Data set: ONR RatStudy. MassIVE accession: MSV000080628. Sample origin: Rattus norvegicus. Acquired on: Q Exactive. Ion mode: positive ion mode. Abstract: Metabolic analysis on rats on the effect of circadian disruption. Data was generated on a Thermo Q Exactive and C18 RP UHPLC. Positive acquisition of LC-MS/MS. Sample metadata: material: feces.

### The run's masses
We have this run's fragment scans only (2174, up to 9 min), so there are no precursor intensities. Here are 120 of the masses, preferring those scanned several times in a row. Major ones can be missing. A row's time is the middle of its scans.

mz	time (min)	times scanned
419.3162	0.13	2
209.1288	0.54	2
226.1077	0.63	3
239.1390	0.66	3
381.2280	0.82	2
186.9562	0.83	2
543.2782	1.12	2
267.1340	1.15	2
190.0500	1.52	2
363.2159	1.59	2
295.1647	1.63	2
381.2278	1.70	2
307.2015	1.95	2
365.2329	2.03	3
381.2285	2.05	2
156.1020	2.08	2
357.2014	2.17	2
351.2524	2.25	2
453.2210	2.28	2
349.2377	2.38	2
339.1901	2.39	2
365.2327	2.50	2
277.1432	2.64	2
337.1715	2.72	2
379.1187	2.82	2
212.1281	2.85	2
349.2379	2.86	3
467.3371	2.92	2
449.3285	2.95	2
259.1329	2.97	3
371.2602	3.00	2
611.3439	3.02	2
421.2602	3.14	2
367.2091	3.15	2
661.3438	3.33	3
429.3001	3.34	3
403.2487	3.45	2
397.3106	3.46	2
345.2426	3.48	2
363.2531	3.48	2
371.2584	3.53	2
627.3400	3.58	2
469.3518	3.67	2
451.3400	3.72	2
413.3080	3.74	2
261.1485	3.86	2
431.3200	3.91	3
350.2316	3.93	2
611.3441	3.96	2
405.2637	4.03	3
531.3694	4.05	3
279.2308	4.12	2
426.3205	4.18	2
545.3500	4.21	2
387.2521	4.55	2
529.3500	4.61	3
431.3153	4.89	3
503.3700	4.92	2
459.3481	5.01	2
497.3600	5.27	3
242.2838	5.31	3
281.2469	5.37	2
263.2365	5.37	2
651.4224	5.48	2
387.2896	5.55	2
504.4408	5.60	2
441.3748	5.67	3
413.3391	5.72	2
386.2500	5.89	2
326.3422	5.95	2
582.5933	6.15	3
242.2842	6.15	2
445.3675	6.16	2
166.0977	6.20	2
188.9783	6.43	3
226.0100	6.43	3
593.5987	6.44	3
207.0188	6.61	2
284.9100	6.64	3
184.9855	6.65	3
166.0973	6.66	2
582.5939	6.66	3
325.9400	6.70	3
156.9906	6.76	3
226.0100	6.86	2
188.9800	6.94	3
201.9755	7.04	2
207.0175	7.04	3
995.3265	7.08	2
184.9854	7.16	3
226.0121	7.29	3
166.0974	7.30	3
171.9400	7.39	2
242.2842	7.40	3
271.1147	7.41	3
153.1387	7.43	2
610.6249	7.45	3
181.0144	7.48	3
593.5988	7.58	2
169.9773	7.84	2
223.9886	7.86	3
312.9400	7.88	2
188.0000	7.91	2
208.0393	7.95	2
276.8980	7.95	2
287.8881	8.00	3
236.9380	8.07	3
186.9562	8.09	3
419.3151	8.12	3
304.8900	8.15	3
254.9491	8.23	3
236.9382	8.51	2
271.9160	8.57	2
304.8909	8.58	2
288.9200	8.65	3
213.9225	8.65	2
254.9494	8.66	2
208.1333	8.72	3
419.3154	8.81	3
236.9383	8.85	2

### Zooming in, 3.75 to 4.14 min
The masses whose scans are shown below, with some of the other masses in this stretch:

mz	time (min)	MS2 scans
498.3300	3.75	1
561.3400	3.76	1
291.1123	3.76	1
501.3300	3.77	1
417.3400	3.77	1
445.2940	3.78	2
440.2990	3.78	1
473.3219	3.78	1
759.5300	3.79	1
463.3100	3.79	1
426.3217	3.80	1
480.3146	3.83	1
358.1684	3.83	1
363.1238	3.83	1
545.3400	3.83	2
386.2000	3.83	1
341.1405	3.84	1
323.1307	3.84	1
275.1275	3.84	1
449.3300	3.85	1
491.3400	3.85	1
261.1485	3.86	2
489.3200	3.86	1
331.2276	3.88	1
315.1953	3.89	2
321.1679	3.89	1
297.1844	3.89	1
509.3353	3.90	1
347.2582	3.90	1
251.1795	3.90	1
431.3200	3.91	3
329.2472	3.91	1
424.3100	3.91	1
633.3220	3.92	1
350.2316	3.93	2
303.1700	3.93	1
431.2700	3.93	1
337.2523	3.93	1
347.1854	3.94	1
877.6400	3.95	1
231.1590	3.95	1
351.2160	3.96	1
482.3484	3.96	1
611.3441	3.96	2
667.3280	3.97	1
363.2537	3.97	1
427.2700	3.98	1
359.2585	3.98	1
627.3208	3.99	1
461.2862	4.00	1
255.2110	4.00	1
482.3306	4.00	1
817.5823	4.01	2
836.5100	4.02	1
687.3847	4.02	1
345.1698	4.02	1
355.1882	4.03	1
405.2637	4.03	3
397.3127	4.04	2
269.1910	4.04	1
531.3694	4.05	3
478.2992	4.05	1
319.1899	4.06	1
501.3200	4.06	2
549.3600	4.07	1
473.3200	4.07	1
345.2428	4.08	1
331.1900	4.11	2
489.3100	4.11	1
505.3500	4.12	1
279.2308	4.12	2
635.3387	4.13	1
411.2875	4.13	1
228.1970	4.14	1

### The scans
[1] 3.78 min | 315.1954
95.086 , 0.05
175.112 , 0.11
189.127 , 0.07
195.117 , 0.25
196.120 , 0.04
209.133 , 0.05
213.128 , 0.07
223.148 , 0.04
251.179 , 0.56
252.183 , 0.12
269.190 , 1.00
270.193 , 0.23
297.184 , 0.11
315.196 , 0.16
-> The ion is C20H27O3+. Class: Prenol lipids.
Fragment ions: 95.086 C7H11+; 175.112 C12H15O+ (C8H12O2 lost); 189.127 C13H17O+ (C7H10O2 lost); 195.117 C15H15+ (C5H12O3 lost); 209.133 C16H17+ (C4H10O3 lost); 213.128 C15H17O+ (C5H10O2 lost); 223.148 C17H19+ (C3H8O3 lost); 251.179 C19H23+ (CH2O2 + H2O lost); 269.190 C19H25O+ (CH2O2 lost); 297.184 C20H25O2+ (H2O lost); 315.196 C20H27O3+ precursor

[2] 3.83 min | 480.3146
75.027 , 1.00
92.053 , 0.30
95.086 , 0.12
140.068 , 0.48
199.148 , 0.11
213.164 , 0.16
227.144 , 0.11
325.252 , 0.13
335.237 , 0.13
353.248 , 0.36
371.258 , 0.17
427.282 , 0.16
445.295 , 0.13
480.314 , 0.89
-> Best ion formula, uncertain: C27H46NO4S+.
Chance of each structure for C27H45NO4S [M+H]+: 0.17 CSCCNC(=O)CCC(C)C1CCC2C3C(O)CC4CC(O)CCC4(C)C3CC(=O)C12C (in silico); 0.83 something else
Fragment ions: 75.027 C3H7S+; 92.053 C3H10NS+; 95.086 C7H11+; 199.148 C15H19+; 213.164 C16H21+; 227.144 C16H19O+; 325.252 C23H33O+; 335.237 C24H31O+; 353.248 C24H33O2+; 371.258 C24H35O3+; 480.314 C27H46NO4S+ precursor

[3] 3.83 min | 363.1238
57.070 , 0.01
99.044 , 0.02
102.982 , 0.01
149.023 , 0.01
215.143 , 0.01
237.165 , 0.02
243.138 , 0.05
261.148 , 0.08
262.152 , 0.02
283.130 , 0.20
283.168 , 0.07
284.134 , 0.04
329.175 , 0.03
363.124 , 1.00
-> Likely formula C17H24O5S ([M+Na]+, ion C17H24NaO5S+). This ion alone may not settle the call.
Fragment ions: 57.070 C4H9+; 99.044 C5H7O2+; 102.982 CH4NaO2S+; 149.023 C8H5O3+; 215.143 C15H19O+ (C2H5NaO4S lost); 283.130 C16H20NaO3+ (CH4O2S lost); 283.168 C17H24NaO2+ (SO3 lost); 363.124 C17H24NaO5S+ precursor

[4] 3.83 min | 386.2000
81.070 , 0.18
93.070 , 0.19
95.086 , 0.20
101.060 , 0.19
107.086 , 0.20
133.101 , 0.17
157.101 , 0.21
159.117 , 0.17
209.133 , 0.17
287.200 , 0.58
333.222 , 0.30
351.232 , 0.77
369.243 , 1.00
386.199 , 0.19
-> Fragments with one fitting formula: 159.117 C12H15+, 157.101 C12H13+, 107.086 C8H11+, 95.086 C7H11+, 93.070 C7H9+, 81.070 C6H9+.

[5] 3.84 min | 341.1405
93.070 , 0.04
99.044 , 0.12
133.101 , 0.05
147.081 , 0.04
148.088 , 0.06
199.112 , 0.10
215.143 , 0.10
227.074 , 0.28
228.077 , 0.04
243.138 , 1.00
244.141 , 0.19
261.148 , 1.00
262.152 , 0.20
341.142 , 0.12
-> Appears at about the same time as scan 3, and the two masses fit one molecule, C17H24O5S, as [M+Na]+ there and [M+H]+ here. So this ion is probably C17H25O5S+.
Fragment ions: 99.044 C5H7O2+; 199.112 C14H15O+; 215.143 C15H19O+ (C2H6O4S lost); 227.074 C11H15O3S+ (C6H10O2 lost); 243.138 C16H19O2+; 261.148 C16H21O3+ (CH4O2S lost); 341.142 C17H25O5S+ precursor

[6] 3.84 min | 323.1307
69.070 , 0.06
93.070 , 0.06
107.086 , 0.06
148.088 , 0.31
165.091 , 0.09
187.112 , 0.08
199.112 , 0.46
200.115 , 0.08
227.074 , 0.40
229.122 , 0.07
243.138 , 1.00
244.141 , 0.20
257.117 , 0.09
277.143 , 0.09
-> Fragments with one fitting formula: 107.086 C8H11+, 93.070 C7H9+, 69.070 C5H9+. Ranked ion formulas (unconfirmed): C17H23O4S+ 0.23.

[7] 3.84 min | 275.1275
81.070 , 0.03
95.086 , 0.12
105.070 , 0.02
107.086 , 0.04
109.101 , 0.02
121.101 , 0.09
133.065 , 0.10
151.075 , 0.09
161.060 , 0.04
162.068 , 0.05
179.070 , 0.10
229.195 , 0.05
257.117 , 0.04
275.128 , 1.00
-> The ion is C16H19O4+.
Fragment ions: 81.070 C6H9+ (C10H10O4 lost); 95.086 C7H11+ (C9H8O4 lost); 105.070 C8H9+ (C8H10O4 lost); 107.086 C8H11+ (C8H8O4 lost); 109.101 C8H13+ (C8H6O4 lost); 133.065 C9H9O+ (C7H10O3 lost); 151.075 C9H11O2+ (C7H8O2 lost); 161.060 C10H9O2+ (C6H10O2 lost); 179.070 C10H11O3+ (C6H8O lost); 257.117 C16H17O3+ (H2O lost); 275.128 C16H19O4+ precursor

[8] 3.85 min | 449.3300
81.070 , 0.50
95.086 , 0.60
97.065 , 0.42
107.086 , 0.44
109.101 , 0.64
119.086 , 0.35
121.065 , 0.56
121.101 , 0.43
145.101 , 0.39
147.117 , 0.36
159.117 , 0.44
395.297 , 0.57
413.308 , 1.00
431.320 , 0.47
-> The ion is C27H45O5+.
Fragment ions: 81.070 C6H9+; 95.086 C7H11+; 97.065 C6H9O+; 107.086 C8H11+; 109.101 C8H13+; 119.086 C9H11+; 121.065 C8H9O+; 145.101 C11H13+; 147.117 C11H15+; 159.117 C12H15+; 395.297 C27H39O2+ (3 H2O lost); 413.308 C27H41O3+ (2 H2O lost)

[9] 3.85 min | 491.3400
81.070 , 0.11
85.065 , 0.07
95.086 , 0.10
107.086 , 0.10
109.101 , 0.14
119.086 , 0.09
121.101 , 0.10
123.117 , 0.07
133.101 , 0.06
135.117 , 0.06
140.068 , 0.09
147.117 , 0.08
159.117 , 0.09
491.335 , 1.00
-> Best ion formula, uncertain: C29H47O6+. This ion alone may not settle the call.
Fragment ions: 81.070 C6H9+; 85.065 C5H9O+; 95.086 C7H11+; 107.086 C8H11+; 109.101 C8H13+; 119.086 C9H11+; 123.117 C9H15+; 135.117 C10H15+; 147.117 C11H15+; 159.117 C12H15+; 491.335 C29H47O6+ precursor

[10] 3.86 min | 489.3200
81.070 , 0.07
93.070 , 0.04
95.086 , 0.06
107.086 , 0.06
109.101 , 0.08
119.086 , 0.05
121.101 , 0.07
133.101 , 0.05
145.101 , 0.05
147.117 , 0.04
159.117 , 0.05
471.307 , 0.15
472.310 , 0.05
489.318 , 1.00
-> Likely formula C27H46O6 ([M+Na]+, ion C27H46NaO6+).
Fragment ions: 81.070 C6H9+; 93.070 C7H9+; 95.086 C7H11+; 107.086 C8H11+; 109.101 C8H13+; 119.086 C9H11+; 145.101 C11H13+; 147.117 C11H15+; 159.117 C12H15+; 471.307 C27H44NaO5+ (H2O lost); 489.318 C27H46NaO6+ precursor

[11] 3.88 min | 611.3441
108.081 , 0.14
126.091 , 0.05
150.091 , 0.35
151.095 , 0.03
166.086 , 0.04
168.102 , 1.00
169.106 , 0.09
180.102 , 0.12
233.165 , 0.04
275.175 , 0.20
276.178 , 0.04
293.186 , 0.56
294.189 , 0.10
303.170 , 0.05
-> Best ion formula, uncertain: C33H47N4O7+.
Fragment ions: 108.081 C7H10N+; 126.091 C7H12NO+; 150.091 C9H12NO+; 168.102 C9H14NO2+; 180.102 C10H14NO2+; 275.175 C16H23N2O2+; 293.186 C16H25N2O3+; 303.170 C17H23N2O3+

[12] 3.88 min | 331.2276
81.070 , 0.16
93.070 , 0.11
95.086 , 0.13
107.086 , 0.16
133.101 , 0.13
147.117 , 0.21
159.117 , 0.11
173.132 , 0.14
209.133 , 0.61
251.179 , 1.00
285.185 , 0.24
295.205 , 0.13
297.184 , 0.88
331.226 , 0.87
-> The ion is C21H31O3+.
Fragment ions: 81.070 C6H9+; 93.070 C7H9+; 95.086 C7H11+; 107.086 C8H11+; 147.117 C11H15+ (C10H16O3 lost); 159.117 C12H15+ (C9H16O3 lost); 173.132 C13H17+ (C8H14O3 lost); 251.179 C19H23+; 285.185 C19H25O2+ (C2H6O lost); 295.205 C21H27O+ (2 H2O lost); 297.184 C20H25O2+; 331.226 C21H31O3+ precursor

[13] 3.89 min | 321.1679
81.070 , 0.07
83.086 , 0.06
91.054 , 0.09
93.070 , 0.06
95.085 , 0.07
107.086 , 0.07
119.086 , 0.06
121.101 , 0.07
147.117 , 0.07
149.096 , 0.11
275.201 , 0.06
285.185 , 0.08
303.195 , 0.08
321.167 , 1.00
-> Likely formula C18H24O5 ([M+H]+, ion C18H25O5+). A better scan would help confirm this.
Fragment ions: 81.070 C6H9+; 83.086 C6H11+; 91.054 C7H7+; 93.070 C7H9+; 95.085 C7H11+; 107.086 C8H11+; 119.086 C9H11+; 147.117 C11H15+ (C7H10O5 lost); 149.096 C10H13O+ (C8H12O4 lost); 321.167 C18H25O5+ precursor

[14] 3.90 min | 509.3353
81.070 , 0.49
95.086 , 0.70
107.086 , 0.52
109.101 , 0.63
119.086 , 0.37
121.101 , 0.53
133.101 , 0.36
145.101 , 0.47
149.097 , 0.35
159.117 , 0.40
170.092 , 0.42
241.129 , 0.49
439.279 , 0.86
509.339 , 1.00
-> Fragments with one fitting formula: 159.117 C12H15+, 145.101 C11H13+, 119.086 C9H11+, 109.101 C8H13+, 107.086 C8H11+, 95.086 C7H11+, 81.070 C6H9+.

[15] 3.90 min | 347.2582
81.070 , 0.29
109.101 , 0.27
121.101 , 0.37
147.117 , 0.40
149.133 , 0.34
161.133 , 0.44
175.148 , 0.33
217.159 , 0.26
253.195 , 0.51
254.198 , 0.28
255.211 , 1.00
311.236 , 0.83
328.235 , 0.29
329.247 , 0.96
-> The ion is C22H35O3+. Class: Steroids and steroid derivatives.
Fragment ions: 81.070 C6H9+; 109.101 C8H13+; 147.117 C11H15+; 149.133 C11H17+ (C11H18O3 lost); 161.133 C12H17+ (C10H18O3 lost); 175.148 C13H19+ (C9H16O3 lost); 217.159 C15H21O+ (C7H14O2 lost); 253.195 C19H25+; 255.211 C19H27+ (C3H8O3 lost); 311.236 C22H31O+ (2 H2O lost); 329.247 C22H33O2+ (H2O lost)

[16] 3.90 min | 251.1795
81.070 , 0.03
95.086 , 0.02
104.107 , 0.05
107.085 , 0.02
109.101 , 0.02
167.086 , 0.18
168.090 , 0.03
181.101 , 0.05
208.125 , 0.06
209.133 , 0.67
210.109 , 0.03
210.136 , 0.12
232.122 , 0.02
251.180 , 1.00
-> The ion is C19H23+.
Fragment ions: 167.086 C13H11+ (C6H12 lost); 181.101 C14H13+ (C5H10 lost); 209.133 C16H17+ (C3H6 lost); 251.180 C19H23+ precursor

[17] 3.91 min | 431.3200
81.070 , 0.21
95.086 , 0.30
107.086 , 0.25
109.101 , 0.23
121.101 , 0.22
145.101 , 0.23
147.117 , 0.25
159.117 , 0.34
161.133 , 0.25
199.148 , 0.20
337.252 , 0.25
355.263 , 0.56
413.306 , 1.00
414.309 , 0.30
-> [M+H-2H2O]+ of C27H46O6; probably CC(CCCC(CO)C(=O)O)C1CCC2C3C(O)CC4CC(O)CCC4(C)C3CC(O)C12C or a near isomer. Class: Steroids and steroid derivatives.
Chance of each structure for C27H46O6 [M+H-2H2O]+: 0.31 CC(CCCC(CO)C(=O)O)C1CCC2C3C(O)CC4CC(O)CCC4(C)C3CC(O)C12C; 0.07 CC(CCC(O)C(C)C(=O)O)C1CCC2C3C(O)CC4CC(O)CCC4(C)C3CC(O)C12C; 0.04 CC(CC(O)CC(C)C1CCC2C3C(O)CC4CC(O)CCC4(C)C3CC(O)C12C)C(=O)O; 0.58 something else
Fragment ions: 81.070 C6H9+; 95.086 C7H11+; 107.086 C8H11+; 109.101 C8H13+; 145.101 C11H13+; 147.117 C11H15+; 159.117 C12H15+; 161.133 C12H17+; 199.148 C15H19+; 337.252 C24H33O+; 355.263 C24H35O2+ (C3H8O2 lost); 413.306 C27H41O3+ (H2O lost)

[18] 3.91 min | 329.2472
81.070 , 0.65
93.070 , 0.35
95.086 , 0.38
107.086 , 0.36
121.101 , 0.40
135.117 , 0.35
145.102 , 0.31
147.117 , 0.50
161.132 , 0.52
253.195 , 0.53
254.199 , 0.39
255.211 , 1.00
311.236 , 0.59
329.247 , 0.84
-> The ion is C22H33O2+. Class: Steroids and steroid derivatives.
Fragment ions: 81.070 C6H9+; 93.070 C7H9+; 95.086 C7H11+; 107.086 C8H11+; 135.117 C10H15+ (C12H18O2 lost); 145.102 C11H13+ (C11H20O2 lost); 147.117 C11H15+ (C11H18O2 lost); 161.132 C12H17+ (C10H16O2 lost); 253.195 C19H25+ (C3H8O2 lost); 255.211 C19H27+ (C3H6O2 lost); 311.236 C22H31O+ (H2O lost); 329.247 C22H33O2+ precursor

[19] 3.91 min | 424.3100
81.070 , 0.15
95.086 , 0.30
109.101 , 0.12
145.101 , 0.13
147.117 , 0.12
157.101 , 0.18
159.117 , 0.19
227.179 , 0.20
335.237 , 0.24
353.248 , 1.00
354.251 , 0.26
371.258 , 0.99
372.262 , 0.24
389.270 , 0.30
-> Fragments with one fitting formula: 159.117 C12H15+, 157.101 C12H13+, 147.117 C11H15+, 145.101 C11H13+, 109.101 C8H13+, 95.086 C7H11+, 81.070 C6H9+.

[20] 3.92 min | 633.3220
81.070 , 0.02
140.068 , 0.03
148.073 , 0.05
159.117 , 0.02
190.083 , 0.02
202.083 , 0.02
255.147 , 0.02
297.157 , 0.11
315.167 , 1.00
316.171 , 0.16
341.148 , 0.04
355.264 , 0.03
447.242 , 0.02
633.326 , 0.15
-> Best ion formula, uncertain: C33H46N4NaO7+. This ion alone may not settle the call.
Fragment ions: 148.073 C7H11NNaO+; 633.326 C33H46N4NaO7+ precursor

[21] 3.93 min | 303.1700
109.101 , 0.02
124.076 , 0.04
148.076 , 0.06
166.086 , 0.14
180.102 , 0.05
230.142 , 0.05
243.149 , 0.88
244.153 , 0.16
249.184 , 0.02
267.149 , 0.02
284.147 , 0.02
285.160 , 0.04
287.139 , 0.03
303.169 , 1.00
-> The ion is C17H23N2O3+.
Fragment ions: 124.076 C7H10NO+ (C10H13NO2 lost); 148.076 C9H10NO+ (C8H13NO2 lost); 166.086 C9H12NO2+ (C8H11NO lost); 180.102 C10H14NO2+ (C7H9NO lost); 243.149 C15H19N2O+ (C2H4O2 lost); 285.160 C17H21N2O2+ (H2O lost); 303.169 C17H23N2O3+ precursor

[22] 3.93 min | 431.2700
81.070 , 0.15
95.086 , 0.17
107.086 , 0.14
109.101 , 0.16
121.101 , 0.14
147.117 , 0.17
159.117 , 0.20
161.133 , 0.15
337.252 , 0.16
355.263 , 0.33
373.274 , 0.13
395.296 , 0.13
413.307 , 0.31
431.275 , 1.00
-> Precursor loses HCl to 395.296. Fragments with one fitting formula: 161.133 C12H17+, 159.117 C12H15+, 147.117 C11H15+, 109.101 C8H13+, 107.086 C8H11+, 95.086 C7H11+, 81.070 C6H9+.

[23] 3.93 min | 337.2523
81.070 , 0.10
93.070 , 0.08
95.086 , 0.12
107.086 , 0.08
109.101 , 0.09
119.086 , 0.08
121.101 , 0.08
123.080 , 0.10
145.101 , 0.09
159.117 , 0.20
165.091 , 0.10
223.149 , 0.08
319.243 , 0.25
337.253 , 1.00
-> Best ion formula, uncertain: C24H33O+.
Fragment ions: 81.070 C6H9+; 93.070 C7H9+; 95.086 C7H11+; 107.086 C8H11+; 109.101 C8H13+; 119.086 C9H11+; 123.080 C8H11O+; 145.101 C11H13+ (C13H20O lost); 159.117 C12H15+ (C12H18O lost); 223.149 C17H19+ (C7H14O lost); 319.243 C24H31+ (H2O lost); 337.253 C24H33O+ precursor

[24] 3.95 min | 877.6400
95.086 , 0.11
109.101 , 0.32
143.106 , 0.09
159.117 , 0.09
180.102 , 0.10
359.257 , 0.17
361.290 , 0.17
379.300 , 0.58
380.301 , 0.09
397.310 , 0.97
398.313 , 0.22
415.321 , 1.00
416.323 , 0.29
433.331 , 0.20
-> Fragments with one fitting formula: 159.117 C12H15+, 109.101 C8H13+, 95.086 C7H11+.

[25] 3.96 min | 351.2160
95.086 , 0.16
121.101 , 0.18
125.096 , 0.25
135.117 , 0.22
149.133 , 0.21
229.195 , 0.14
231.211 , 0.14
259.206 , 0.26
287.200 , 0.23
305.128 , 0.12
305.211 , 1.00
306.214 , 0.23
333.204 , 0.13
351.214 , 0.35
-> Likely formula C20H30O5 ([M+H]+, ion C20H31O5+). A better scan would help confirm this.
Chance of each structure for C20H30O5 [M+H]+: 0.15 CC1C(=O)C23CC(O)C4C(C)(C(=O)O)CCCC4(C)C2(O)CCC1C3; 0.04 CC(C)C1(OO)C=C2C(=O)CC3C(C)(C(=O)O)CCCC3(C)C2CC1; 0.81 something else
Fragment ions: 95.086 C7H11+; 125.096 C8H13O+; 135.117 C10H15+; 149.133 C11H17+; 229.195 C17H25+ (C3H6O5 lost); 231.211 C17H27+ (C3H4O5 lost); 259.206 C18H27O+ (C2H4O4 lost); 287.200 C19H27O2+ (CH2O2 + H2O lost); 305.211 C19H29O3+ (CH2O2 lost); 333.204 C20H29O4+ (H2O lost); 351.214 C20H31O5+ precursor

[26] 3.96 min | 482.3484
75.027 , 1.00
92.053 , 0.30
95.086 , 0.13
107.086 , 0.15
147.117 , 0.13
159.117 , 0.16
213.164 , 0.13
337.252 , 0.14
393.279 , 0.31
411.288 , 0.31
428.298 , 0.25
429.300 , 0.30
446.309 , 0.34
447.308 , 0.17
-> The ion is C27H48NO6+. A better scan would help confirm this.
Fragment ions: 95.086 C7H11+; 107.086 C8H11+; 147.117 C11H15+; 159.117 C12H15+; 213.164 C16H21+; 337.252 C24H33O+; 393.279 C27H37O2+; 411.288 C27H39O3+; 428.298 C23H42NO6+ (C4H6 lost); 429.300 C27H41O4+ (2 H2O + NH3 lost); 447.308 C27H43O5+ (H2O + NH3 lost)

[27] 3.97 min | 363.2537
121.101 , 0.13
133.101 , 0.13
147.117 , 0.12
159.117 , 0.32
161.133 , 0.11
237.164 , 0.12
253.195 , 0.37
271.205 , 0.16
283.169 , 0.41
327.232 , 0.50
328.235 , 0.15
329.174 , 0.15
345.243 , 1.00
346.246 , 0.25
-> Likely formula C22H34O4 ([M+H]+, ion C22H35O4+).
Chance of each structure: 0.12 Dinorhyocholic acid, CC(C(=O)O)C1CCC2C3C(O)C(O)C4CC(O)CCC4(C)C3CCC12C as [M+H-H2O]+; 0.09 CC1C(=O)OC2CC3C4CCC5CC(O)C(O)CC5(C)C4CCC3(C)C21 as [M+H]+; 0.08 CC(C(=O)O)C1CCC2C3CCC4CC(O)CCC4(C)C3C(=O)CC12C as [M+H]+; 0.07 Dinoravicholic acid, CC(C(=O)O)C1C(O)CC2C3C(O)CC4CC(O)CCC4(C)C3CCC21C as [M+H-H2O]+; 0.64 something else
Fragment ions: 147.117 C11H15+; 159.117 C12H15+; 161.133 C12H17+; 253.195 C19H25+; 271.205 C19H27O+ (C3H8O3 lost); 283.169 C19H23O2+; 327.232 C22H31O2+ (2 H2O lost); 345.243 C22H33O3+ (H2O lost)

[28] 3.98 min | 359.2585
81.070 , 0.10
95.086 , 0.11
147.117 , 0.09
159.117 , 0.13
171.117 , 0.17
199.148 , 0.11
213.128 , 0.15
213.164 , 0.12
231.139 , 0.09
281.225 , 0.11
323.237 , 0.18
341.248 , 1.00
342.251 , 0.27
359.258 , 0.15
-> The ion is C23H35O3+. Class: Steroids and steroid derivatives.
Fragment ions: 81.070 C6H9+; 95.086 C7H11+; 147.117 C11H15+; 159.117 C12H15+; 171.117 C13H15+ (C10H20O3 lost); 199.148 C15H19+ (C8H16O3 lost); 213.128 C15H17O+ (C8H18O2 lost); 213.164 C16H21+ (C7H14O3 lost); 231.139 C15H19O2+ (C8H16O lost); 281.225 C21H29+ (C2H6O3 lost); 323.237 C23H31O+ (2 H2O lost); 341.248 C23H33O2+ (H2O lost); 359.258 C23H35O3+ precursor

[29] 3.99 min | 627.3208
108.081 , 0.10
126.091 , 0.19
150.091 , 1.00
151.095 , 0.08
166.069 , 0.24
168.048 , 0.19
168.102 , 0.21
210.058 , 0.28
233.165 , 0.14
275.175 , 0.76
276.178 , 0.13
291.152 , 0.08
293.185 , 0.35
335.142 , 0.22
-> Best ion formula, uncertain: C33H47N4O6S+.
Fragment ions: 108.081 C7H10N+; 126.091 C7H12NO+; 150.091 C9H12NO+; 166.069 C9H12NS+; 168.048 C8H10NOS+; 168.102 C9H14NO2+; 210.058 C10H12NO2S+; 233.165 C14H21N2O+; 275.175 C16H23N2O2+; 293.185 C16H25N2O3+

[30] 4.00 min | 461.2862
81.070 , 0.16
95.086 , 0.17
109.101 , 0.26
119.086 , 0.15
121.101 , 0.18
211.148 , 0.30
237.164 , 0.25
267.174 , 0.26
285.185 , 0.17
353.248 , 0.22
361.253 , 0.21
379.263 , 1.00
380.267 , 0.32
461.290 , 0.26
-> Best ion formula, uncertain: C27H41O6+. A better scan would help confirm this.
Fragment ions: 81.070 C6H9+; 95.086 C7H11+; 109.101 C8H13+; 119.086 C9H11+; 211.148 C16H19+; 237.164 C18H21+; 267.174 C19H23O+ (C8H18O5 lost); 285.185 C19H25O2+ (C8H16O4 lost); 353.248 C24H33O2+ (C3H8O4 lost); 361.253 C26H33O+; 379.263 C26H35O2+; 461.290 C27H41O6+ precursor

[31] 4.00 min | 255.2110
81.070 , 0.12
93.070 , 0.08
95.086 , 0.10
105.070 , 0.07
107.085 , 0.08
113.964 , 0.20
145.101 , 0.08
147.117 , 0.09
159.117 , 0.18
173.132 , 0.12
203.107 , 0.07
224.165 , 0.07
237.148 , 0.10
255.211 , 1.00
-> The ion is C19H27+.
Fragment ions: 81.070 C6H9+ (C13H18 lost); 93.070 C7H9+ (C12H18 lost); 95.086 C7H11+ (C12H16 lost); 105.070 C8H9+ (C11H18 lost); 107.085 C8H11+ (C11H16 lost); 145.101 C11H13+ (C8H14 lost); 147.117 C11H15+ (C8H12 lost); 159.117 C12H15+ (C7H12 lost); 173.132 C13H17+ (C6H10 lost); 255.211 C19H27+ precursor

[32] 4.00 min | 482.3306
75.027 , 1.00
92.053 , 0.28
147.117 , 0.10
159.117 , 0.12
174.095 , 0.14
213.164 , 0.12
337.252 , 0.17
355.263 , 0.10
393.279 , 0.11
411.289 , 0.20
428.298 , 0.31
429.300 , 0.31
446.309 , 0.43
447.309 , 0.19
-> Best ion formula, uncertain: C27H48NO4S+.
Chance of each structure for C27H47NO4S [M+H]+: 0.23 CSCCNC(=O)CCC(C)C1CCC2C3C(O)C(O)C4CC(O)CCC4(C)C3CCC12C; 0.23 CSCCNC(=O)CCC(C)C1CCC2C3C(O)CC4CC(O)CCC4(C)C3CC(O)C12C; 0.54 something else
Fragment ions: 75.027 C3H7S+; 92.053 C3H10NS+; 147.117 C11H15+; 159.117 C12H15+; 174.095 C8H16NOS+; 213.164 C16H21+; 337.252 C24H33O+; 355.263 C24H35O2+; 428.298 C27H42NOS+ (3 H2O lost); 429.300 C24H45O4S+ (C3H3N lost); 446.309 C27H44NO2S+ (2 H2O lost)

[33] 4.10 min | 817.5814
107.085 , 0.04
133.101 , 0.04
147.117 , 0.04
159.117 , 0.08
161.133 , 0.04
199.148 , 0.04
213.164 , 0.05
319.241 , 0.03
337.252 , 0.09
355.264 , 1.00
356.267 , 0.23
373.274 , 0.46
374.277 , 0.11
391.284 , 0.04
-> The ion is C48H81O10+.
Fragment ions: 107.085 C8H11+; 147.117 C11H15+; 159.117 C12H15+; 213.164 C16H21+; 337.252 C24H33O+; 355.264 C24H35O2+; 373.274 C24H37O3+; 391.284 C24H39O4+

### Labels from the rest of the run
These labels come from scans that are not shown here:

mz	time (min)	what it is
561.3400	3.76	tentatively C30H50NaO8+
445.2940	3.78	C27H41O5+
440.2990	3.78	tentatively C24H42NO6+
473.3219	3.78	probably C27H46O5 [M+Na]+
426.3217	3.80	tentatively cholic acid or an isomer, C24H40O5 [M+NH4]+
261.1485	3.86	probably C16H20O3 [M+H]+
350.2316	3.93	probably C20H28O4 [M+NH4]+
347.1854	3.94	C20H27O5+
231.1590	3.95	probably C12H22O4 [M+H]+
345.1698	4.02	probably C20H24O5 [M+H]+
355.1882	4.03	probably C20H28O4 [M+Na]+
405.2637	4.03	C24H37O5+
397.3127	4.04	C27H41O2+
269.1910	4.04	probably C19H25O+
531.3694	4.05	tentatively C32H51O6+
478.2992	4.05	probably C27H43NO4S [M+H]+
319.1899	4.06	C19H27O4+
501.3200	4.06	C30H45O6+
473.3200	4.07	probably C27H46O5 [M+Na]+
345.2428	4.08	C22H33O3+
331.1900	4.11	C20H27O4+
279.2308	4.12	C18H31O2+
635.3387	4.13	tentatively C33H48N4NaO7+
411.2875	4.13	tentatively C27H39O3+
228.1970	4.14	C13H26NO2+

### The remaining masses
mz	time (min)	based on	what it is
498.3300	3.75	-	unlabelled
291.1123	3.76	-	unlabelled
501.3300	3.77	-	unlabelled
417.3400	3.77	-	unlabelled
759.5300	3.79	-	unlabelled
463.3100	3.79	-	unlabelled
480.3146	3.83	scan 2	tentatively C27H46NO4S+
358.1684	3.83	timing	probably [M+NH4]+ of the molecule that gives 363.1238 (C17H24O5S)
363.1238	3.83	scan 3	probably C17H24O5S [M+Na]+
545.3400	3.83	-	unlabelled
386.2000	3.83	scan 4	unlabelled
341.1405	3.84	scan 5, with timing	probably [M+H]+ of the molecule that gives 363.1238 (C17H24O5S)
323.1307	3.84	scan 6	unlabelled
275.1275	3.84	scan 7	C16H19O4+
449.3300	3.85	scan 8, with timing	probably [M+H-H2O]+ of the molecule that gives 431.3200 (C27H46O6)
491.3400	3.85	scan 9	tentatively C29H47O6+
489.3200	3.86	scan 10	probably C27H46O6 [M+Na]+
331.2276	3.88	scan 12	C21H31O3+
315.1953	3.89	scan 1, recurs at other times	C20H27O3+ (perhaps background, or a peak's tail)
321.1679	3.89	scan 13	probably C18H24O5 [M+H]+
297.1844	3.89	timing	probably [M+H-2H2O]+ of the molecule that gives 350.2316 (C20H28O4)
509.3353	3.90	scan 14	unlabelled
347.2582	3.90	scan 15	C22H35O3+
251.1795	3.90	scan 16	C19H23+
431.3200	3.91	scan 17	likely CC(CCCC(CO)C(=O)O)C1CCC2C3C(O)CC4CC(O)CCC4(C)C3CC(O)C12C or an isomer, C27H46O6 [M+H-2H2O]+
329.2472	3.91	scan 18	C22H33O2+
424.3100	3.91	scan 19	unlabelled
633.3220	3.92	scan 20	tentatively C33H46N4NaO7+
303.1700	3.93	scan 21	C17H23N2O3+
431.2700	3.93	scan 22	unlabelled
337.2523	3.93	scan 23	tentatively C24H33O+
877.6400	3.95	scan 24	unlabelled
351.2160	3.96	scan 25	probably C20H30O5 [M+H]+
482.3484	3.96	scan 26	probably C27H48NO6+
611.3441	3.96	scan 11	tentatively C33H47N4O7+
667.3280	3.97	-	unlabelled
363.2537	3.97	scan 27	probably C22H34O4 [M+H]+
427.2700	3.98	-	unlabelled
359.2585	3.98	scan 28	C23H35O3+
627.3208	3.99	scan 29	tentatively C33H47N4O6S+
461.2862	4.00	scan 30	tentatively C27H41O6+
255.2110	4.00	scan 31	C19H27+
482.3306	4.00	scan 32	tentatively C27H48NO4S+
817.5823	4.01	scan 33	C48H81O10+
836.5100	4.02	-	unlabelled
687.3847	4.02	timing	probably [2M+Na]+ of the molecule that gives 355.1882 (C20H28O4)
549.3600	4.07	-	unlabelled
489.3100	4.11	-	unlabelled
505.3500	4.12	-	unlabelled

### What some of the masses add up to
- At 3.83 min, 3 masses probably come from one molecule, C17H24O5S: 363.1238 [M+Na]+, 341.1405 [M+H]+ and 358.1684 [M+NH4]+.
- At 3.91 min, 2 masses probably come from one molecule, likely CC(CCCC(CO)C(=O)O)C1CCC2C3C(O)CC4CC(O)CCC4(C)C3CC(O)C12C or an isomer (C27H46O6): 431.3200 [M+H-2H2O]+ and 449.3300 [M+H-H2O]+.
- At 3.93 min, 2 masses probably come from one molecule, C20H28O4: 350.2316 [M+NH4]+ and 297.1844 [M+H-2H2O]+.
- At 4.03 min, 2 masses probably come from one molecule, C20H28O4: 355.1882 [M+Na]+ and 687.3847 [2M+Na]+.